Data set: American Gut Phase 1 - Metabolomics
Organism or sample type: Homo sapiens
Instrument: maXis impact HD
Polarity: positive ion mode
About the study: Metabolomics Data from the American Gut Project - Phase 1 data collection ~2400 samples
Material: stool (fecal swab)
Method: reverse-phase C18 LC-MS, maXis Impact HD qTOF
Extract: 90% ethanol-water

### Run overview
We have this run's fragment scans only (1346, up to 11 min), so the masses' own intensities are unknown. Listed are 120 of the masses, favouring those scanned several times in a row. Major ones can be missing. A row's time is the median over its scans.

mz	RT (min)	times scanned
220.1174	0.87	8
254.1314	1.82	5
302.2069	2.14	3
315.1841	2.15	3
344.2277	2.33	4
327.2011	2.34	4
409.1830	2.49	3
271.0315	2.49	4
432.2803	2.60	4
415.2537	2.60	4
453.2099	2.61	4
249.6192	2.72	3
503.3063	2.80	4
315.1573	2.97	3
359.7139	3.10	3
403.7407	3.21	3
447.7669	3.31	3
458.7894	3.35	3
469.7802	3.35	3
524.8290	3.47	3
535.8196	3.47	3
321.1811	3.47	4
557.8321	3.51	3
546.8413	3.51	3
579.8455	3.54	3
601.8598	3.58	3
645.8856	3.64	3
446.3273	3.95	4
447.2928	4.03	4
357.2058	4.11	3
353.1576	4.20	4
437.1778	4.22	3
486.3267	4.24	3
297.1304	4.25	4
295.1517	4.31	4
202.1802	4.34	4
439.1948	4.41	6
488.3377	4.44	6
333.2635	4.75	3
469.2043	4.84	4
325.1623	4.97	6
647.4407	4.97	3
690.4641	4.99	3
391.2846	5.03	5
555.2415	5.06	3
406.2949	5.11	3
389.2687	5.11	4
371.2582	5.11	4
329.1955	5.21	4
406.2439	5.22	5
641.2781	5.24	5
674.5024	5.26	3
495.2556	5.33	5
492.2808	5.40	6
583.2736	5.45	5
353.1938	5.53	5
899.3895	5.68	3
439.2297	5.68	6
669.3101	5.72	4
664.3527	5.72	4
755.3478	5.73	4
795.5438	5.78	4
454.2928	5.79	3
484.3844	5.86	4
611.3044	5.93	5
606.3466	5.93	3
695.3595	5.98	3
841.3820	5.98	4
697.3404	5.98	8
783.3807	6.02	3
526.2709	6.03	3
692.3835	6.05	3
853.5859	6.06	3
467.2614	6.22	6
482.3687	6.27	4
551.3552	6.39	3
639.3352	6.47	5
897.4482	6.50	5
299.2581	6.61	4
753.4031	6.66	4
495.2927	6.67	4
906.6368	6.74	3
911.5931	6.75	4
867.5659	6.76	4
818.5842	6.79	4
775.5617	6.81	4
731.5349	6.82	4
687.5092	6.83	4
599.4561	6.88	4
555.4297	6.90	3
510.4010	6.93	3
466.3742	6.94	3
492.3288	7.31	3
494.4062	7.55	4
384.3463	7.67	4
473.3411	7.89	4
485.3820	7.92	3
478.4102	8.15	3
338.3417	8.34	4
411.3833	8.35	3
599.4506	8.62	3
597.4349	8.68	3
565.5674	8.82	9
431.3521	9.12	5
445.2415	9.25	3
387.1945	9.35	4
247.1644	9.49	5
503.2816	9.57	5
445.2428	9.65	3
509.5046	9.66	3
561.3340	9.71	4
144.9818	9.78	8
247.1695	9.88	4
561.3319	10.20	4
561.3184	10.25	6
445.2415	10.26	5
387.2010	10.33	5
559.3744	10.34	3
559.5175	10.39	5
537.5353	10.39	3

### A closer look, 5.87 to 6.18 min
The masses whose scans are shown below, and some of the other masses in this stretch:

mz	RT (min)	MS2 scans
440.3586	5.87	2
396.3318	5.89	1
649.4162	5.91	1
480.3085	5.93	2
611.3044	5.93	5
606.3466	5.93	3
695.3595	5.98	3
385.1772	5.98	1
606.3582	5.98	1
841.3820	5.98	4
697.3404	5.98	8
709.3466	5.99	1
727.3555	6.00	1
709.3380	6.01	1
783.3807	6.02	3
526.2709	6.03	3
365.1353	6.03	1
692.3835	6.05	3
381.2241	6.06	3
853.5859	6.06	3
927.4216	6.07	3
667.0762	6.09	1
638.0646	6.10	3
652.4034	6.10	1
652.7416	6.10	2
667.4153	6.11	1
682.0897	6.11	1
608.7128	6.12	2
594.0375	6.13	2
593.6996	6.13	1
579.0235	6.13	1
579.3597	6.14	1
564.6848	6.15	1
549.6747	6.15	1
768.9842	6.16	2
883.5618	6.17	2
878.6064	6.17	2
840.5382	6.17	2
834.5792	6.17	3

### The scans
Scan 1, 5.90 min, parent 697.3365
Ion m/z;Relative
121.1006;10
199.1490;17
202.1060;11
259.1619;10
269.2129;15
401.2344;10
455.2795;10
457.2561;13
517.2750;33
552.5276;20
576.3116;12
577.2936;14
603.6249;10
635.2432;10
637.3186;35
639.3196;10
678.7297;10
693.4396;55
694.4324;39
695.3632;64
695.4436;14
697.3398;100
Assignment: Best ion formula, uncertain: C33H54NaO14+. This scan alone may not settle the call.

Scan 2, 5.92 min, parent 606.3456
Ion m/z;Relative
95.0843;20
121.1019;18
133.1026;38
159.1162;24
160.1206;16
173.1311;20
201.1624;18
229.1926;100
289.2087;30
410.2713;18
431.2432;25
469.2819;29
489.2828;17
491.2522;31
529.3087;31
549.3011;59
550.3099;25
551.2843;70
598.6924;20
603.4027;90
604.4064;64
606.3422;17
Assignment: Best ion formula, uncertain: C29H52NO12+. This scan alone may not settle the call.

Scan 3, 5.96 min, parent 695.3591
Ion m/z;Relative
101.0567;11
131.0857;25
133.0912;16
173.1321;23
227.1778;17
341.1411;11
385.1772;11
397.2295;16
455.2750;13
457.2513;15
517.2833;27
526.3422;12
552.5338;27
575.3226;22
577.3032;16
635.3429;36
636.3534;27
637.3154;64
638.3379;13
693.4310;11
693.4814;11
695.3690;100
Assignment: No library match. Formula: undetermined. Fragments with one fitting formula: 173.1321 C13H17+, 131.0857 C10H11+.

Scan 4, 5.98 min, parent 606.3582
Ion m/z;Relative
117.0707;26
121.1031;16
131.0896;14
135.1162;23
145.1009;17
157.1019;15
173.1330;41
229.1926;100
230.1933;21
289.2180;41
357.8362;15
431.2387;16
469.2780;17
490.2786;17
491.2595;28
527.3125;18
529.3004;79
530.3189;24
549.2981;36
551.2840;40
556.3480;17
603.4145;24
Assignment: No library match. Formula: undetermined. Fragments with one fitting formula: 173.1330 C13H17+, 145.1009 C11H13+, 135.1162 C10H15+.

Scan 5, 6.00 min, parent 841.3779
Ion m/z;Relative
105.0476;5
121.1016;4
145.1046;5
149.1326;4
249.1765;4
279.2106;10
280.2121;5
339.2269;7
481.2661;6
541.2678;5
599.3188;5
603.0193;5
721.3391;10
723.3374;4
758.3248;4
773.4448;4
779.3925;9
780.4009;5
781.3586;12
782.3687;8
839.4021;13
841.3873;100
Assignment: Best ion formula, uncertain: C39H62NaO18+. Another ion of the same compound would help confirm this.

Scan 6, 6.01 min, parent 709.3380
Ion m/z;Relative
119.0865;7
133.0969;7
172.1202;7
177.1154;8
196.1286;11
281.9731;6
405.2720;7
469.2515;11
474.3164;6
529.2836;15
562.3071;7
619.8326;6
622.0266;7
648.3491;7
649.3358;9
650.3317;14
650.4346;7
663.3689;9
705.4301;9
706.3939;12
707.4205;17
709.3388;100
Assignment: Best ion formula, uncertain: C34H54NaO14+. This scan alone may not settle the call.

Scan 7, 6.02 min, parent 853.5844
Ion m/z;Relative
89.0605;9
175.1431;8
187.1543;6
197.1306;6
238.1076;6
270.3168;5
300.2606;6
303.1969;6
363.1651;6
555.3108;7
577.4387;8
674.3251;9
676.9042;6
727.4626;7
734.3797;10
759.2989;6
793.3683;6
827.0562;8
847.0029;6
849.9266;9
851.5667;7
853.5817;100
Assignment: Best ion formula, uncertain: C42H86NaO15+. Another ion of the same compound would help confirm this.

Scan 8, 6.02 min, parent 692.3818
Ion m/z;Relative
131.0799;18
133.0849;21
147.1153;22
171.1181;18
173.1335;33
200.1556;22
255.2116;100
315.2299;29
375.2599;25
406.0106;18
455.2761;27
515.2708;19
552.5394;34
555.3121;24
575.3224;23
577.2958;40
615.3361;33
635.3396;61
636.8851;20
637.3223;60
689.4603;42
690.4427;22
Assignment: Best ion formula, uncertain: C33H58NO14+. This scan alone may not settle the call.

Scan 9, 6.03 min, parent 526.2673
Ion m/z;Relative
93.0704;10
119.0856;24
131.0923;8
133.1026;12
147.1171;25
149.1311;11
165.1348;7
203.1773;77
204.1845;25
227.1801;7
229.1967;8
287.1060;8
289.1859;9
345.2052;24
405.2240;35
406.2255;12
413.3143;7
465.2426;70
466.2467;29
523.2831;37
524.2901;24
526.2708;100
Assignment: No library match. Formula: undetermined. Fragments with one fitting formula: 147.1171 C11H15+, 119.0856 C9H11+, 93.0704 C7H9+.

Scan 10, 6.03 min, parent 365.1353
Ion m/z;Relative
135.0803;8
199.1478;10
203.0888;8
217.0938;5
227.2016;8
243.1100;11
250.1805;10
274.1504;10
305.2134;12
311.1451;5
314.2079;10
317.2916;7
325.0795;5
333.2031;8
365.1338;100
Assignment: Best ion formula, uncertain: C20H22NaO5+. This scan alone may not settle the call.

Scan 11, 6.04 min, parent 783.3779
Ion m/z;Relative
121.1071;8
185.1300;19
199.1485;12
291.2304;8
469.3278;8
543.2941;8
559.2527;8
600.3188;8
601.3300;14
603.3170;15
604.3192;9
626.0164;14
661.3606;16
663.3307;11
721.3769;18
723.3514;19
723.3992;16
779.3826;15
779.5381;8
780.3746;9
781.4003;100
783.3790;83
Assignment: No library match. Formula: undetermined. Precursor loses C6H12O6 to 603.3170.

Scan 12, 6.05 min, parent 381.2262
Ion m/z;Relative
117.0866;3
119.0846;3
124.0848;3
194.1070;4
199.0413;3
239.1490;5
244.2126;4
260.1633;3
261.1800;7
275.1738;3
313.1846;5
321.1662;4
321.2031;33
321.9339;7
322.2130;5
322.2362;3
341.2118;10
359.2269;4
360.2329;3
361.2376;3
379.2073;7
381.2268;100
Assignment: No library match. Formula: undetermined. Precursor loses C2H4O2 to 321.2031. Fragments with one fitting formula: 119.0846 C9H11+.

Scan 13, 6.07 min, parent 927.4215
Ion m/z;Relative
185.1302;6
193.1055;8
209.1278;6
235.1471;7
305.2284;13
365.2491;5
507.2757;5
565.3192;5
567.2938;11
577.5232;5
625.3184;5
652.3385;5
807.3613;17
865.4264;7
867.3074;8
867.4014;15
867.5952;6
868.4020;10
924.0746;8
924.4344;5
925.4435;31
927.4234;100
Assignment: Best ion formula, uncertain: C43H68NaO20+. This scan alone may not settle the call.
Annotated peaks:
  193.1055 = C8H17O5+
  235.1471 = C18H19+
  365.2491 = C25H33O2+
  567.2938 = C31H44NaO8+
  652.3385 = C32H53NaO12+•
  927.4234 = C43H68NaO20+ precursor

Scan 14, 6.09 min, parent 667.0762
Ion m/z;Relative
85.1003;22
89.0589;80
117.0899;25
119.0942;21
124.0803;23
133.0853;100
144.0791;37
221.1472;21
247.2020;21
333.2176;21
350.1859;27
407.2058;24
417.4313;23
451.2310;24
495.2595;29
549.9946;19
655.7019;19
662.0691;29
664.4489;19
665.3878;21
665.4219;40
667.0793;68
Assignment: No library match. Formula: undetermined. Fragments with one fitting formula: 89.0589 C4H9O2+, 85.1003 C6H13+. Commonly read as 89.0589 (polyethylene glycol unit), though other structures fit.

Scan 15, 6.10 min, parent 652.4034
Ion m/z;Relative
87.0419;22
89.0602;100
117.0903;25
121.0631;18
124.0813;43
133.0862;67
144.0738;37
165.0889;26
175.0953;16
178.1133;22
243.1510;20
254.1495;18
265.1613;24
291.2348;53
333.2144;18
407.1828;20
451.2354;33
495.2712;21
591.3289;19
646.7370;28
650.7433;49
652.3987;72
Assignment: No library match. Formula: undetermined. Fragments with one fitting formula: 133.0862 C6H13O3+, 89.0602 C4H9O2+. Commonly read as 133.0862 (polyethylene glycol unit), 89.0602 (polyethylene glycol unit), though other structures fit.

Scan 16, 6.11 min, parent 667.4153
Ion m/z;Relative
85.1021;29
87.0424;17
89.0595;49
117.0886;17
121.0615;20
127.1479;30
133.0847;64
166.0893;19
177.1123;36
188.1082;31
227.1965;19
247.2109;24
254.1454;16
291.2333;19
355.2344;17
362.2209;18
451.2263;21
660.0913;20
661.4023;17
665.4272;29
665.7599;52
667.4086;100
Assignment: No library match. Formula: undetermined. Fragments with one fitting formula: 127.1479 C9H19+, 89.0595 C4H9O2+. Commonly read as 89.0595 (polyethylene glycol unit), though other structures fit.

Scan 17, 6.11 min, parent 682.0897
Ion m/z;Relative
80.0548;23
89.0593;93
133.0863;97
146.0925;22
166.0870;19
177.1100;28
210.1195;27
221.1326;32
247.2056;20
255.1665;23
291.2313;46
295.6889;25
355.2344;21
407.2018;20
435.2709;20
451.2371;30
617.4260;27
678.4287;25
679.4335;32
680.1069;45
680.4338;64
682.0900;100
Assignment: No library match. Formula: undetermined. Fragments with one fitting formula: 166.0870 C9H12NO2+, 133.0863 C6H13O3+, 89.0593 C4H9O2+. Commonly read as 133.0863 (polyethylene glycol unit), 89.0593 (polyethylene glycol unit), though other structures fit.

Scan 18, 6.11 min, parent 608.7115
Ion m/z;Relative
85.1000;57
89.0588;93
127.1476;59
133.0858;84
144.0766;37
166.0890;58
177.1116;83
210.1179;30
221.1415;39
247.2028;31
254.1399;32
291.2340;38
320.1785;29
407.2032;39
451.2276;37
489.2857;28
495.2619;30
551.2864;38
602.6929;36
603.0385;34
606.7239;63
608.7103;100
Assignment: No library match. Formula: undetermined. Fragments with one fitting formula: 127.1476 C9H19+, 89.0588 C4H9O2+. Commonly read as 89.0588 (polyethylene glycol unit), though other structures fit.

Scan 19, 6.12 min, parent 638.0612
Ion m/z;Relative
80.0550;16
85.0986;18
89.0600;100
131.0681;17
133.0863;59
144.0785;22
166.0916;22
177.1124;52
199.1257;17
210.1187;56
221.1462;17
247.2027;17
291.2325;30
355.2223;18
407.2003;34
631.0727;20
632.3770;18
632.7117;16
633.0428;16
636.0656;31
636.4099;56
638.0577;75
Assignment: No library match. Formula: undetermined. Fragments with one fitting formula: 133.0863 C6H13O3+, 89.0600 C4H9O2+. Commonly read as 133.0863 (polyethylene glycol unit), 89.0600 (polyethylene glycol unit), though other structures fit.

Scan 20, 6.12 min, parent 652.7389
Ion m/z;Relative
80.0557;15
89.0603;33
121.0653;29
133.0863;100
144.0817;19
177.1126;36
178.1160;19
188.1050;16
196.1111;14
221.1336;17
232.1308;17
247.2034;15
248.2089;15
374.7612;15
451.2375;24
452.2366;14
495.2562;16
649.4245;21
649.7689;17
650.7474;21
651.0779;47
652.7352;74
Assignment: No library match. Formula: undetermined. Fragments with one fitting formula: 133.0863 C6H13O3+, 121.0653 C8H9O+, 89.0603 C4H9O2+. Commonly read as 133.0863 (polyethylene glycol unit), 89.0603 (polyethylene glycol unit), though other structures fit.

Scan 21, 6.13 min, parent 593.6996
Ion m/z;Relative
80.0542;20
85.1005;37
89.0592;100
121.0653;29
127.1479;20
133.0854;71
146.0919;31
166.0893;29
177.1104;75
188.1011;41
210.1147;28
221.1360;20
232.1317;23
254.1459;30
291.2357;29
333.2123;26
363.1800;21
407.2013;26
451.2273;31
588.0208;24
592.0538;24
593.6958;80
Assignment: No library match. Formula: undetermined. Fragments with one fitting formula: 146.0919 C5H12N3O2+, 127.1479 C9H19+, 121.0653 C8H9O+, 89.0592 C4H9O2+, 85.1005 C6H13+. Commonly read as 89.0592 (polyethylene glycol unit), though other structures fit.

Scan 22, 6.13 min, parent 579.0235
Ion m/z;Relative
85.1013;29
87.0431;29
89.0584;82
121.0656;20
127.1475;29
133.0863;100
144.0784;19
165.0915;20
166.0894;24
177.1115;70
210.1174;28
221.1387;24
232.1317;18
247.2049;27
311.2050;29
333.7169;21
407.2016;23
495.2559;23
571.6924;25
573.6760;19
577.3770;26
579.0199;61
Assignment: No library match. Formula: undetermined. Fragments with one fitting formula: 165.0915 C10H13O2+, 133.0863 C6H13O3+, 127.1475 C9H19+, 87.0431 C4H7O2+, 85.1013 C6H13+. Commonly read as 133.0863 (polyethylene glycol unit), though other structures fit.

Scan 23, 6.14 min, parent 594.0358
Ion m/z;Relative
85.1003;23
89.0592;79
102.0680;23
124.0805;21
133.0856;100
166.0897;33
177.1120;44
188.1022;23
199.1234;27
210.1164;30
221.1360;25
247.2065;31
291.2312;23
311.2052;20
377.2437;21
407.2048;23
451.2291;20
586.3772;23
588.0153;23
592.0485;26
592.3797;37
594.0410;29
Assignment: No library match. Formula: undetermined. Fragments with one fitting formula: 89.0592 C4H9O2+, 85.1003 C6H13+. Commonly read as 89.0592 (polyethylene glycol unit), though other structures fit.

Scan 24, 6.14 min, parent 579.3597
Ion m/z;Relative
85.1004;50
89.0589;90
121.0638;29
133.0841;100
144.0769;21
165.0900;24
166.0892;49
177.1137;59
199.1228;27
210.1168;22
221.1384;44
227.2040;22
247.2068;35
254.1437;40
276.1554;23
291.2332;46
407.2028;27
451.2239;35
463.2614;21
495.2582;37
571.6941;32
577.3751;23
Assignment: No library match. Formula: undetermined. Fragments with one fitting formula: 89.0589 C4H9O2+, 85.1004 C6H13+. Commonly read as 89.0589 (polyethylene glycol unit), though other structures fit.

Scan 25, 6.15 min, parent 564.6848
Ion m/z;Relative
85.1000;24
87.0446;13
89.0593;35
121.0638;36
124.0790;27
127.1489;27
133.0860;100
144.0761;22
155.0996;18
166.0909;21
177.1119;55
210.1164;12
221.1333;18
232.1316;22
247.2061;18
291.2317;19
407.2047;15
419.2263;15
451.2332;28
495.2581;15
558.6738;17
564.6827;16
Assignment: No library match. Formula: undetermined. Fragments with one fitting formula: 144.0761 C5H10N3O2+, 133.0860 C6H13O3+, 127.1489 C9H19+, 89.0593 C4H9O2+, 87.0446 C4H7O2+, 85.1000 C6H13+. Commonly read as 133.0860 (polyethylene glycol unit), 89.0593 (polyethylene glycol unit), though other structures fit.

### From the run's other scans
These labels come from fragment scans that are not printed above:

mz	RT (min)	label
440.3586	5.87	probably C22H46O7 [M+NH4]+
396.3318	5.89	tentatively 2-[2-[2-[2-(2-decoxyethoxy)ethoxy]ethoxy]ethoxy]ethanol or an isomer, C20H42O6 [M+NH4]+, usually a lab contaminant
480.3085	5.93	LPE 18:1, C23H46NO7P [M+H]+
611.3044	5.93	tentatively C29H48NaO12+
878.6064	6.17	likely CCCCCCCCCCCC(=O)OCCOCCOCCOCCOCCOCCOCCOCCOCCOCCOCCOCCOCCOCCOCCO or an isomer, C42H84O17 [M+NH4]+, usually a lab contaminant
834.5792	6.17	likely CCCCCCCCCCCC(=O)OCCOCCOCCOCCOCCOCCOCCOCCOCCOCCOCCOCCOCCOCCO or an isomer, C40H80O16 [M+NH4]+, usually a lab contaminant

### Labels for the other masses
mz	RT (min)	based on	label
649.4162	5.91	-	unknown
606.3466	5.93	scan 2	tentatively C29H52NO12+
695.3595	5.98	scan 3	unknown
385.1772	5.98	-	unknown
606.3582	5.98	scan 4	unknown
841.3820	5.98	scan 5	tentatively C39H62NaO18+
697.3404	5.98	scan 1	tentatively C33H54NaO14+
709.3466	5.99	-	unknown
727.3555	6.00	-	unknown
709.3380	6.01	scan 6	tentatively C34H54NaO14+
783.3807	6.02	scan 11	unknown
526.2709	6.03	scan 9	unknown
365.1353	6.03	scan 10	tentatively C20H22NaO5+
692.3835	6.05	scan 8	tentatively C33H58NO14+
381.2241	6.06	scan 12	unknown
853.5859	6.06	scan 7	tentatively C42H86NaO15+
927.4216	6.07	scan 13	tentatively C43H68NaO20+
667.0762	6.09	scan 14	unknown
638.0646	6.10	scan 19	unknown
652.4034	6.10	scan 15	unknown
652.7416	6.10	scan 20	unknown
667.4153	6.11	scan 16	unknown
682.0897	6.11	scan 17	unknown
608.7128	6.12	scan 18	unknown
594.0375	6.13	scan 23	unknown
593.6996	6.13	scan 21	unknown
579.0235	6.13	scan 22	unknown
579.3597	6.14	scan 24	unknown
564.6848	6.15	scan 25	unknown
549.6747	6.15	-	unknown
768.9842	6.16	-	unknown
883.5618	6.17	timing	probably [M+Na]+ of the molecule that gives 878.6064 (C42H84O17), usually a lab contaminant
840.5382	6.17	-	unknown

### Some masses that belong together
- At 6.17 min, 2 masses probably come from one molecule, likely CCCCCCCCCCCC(=O)OCCOCCOCCOCCOCCOCCOCCOCCOCCOCCOCCOCCOCCOCCOCCO or an isomer (C42H84O17), usually a lab contaminant: 878.6064 [M+NH4]+ and 883.5618 [M+Na]+.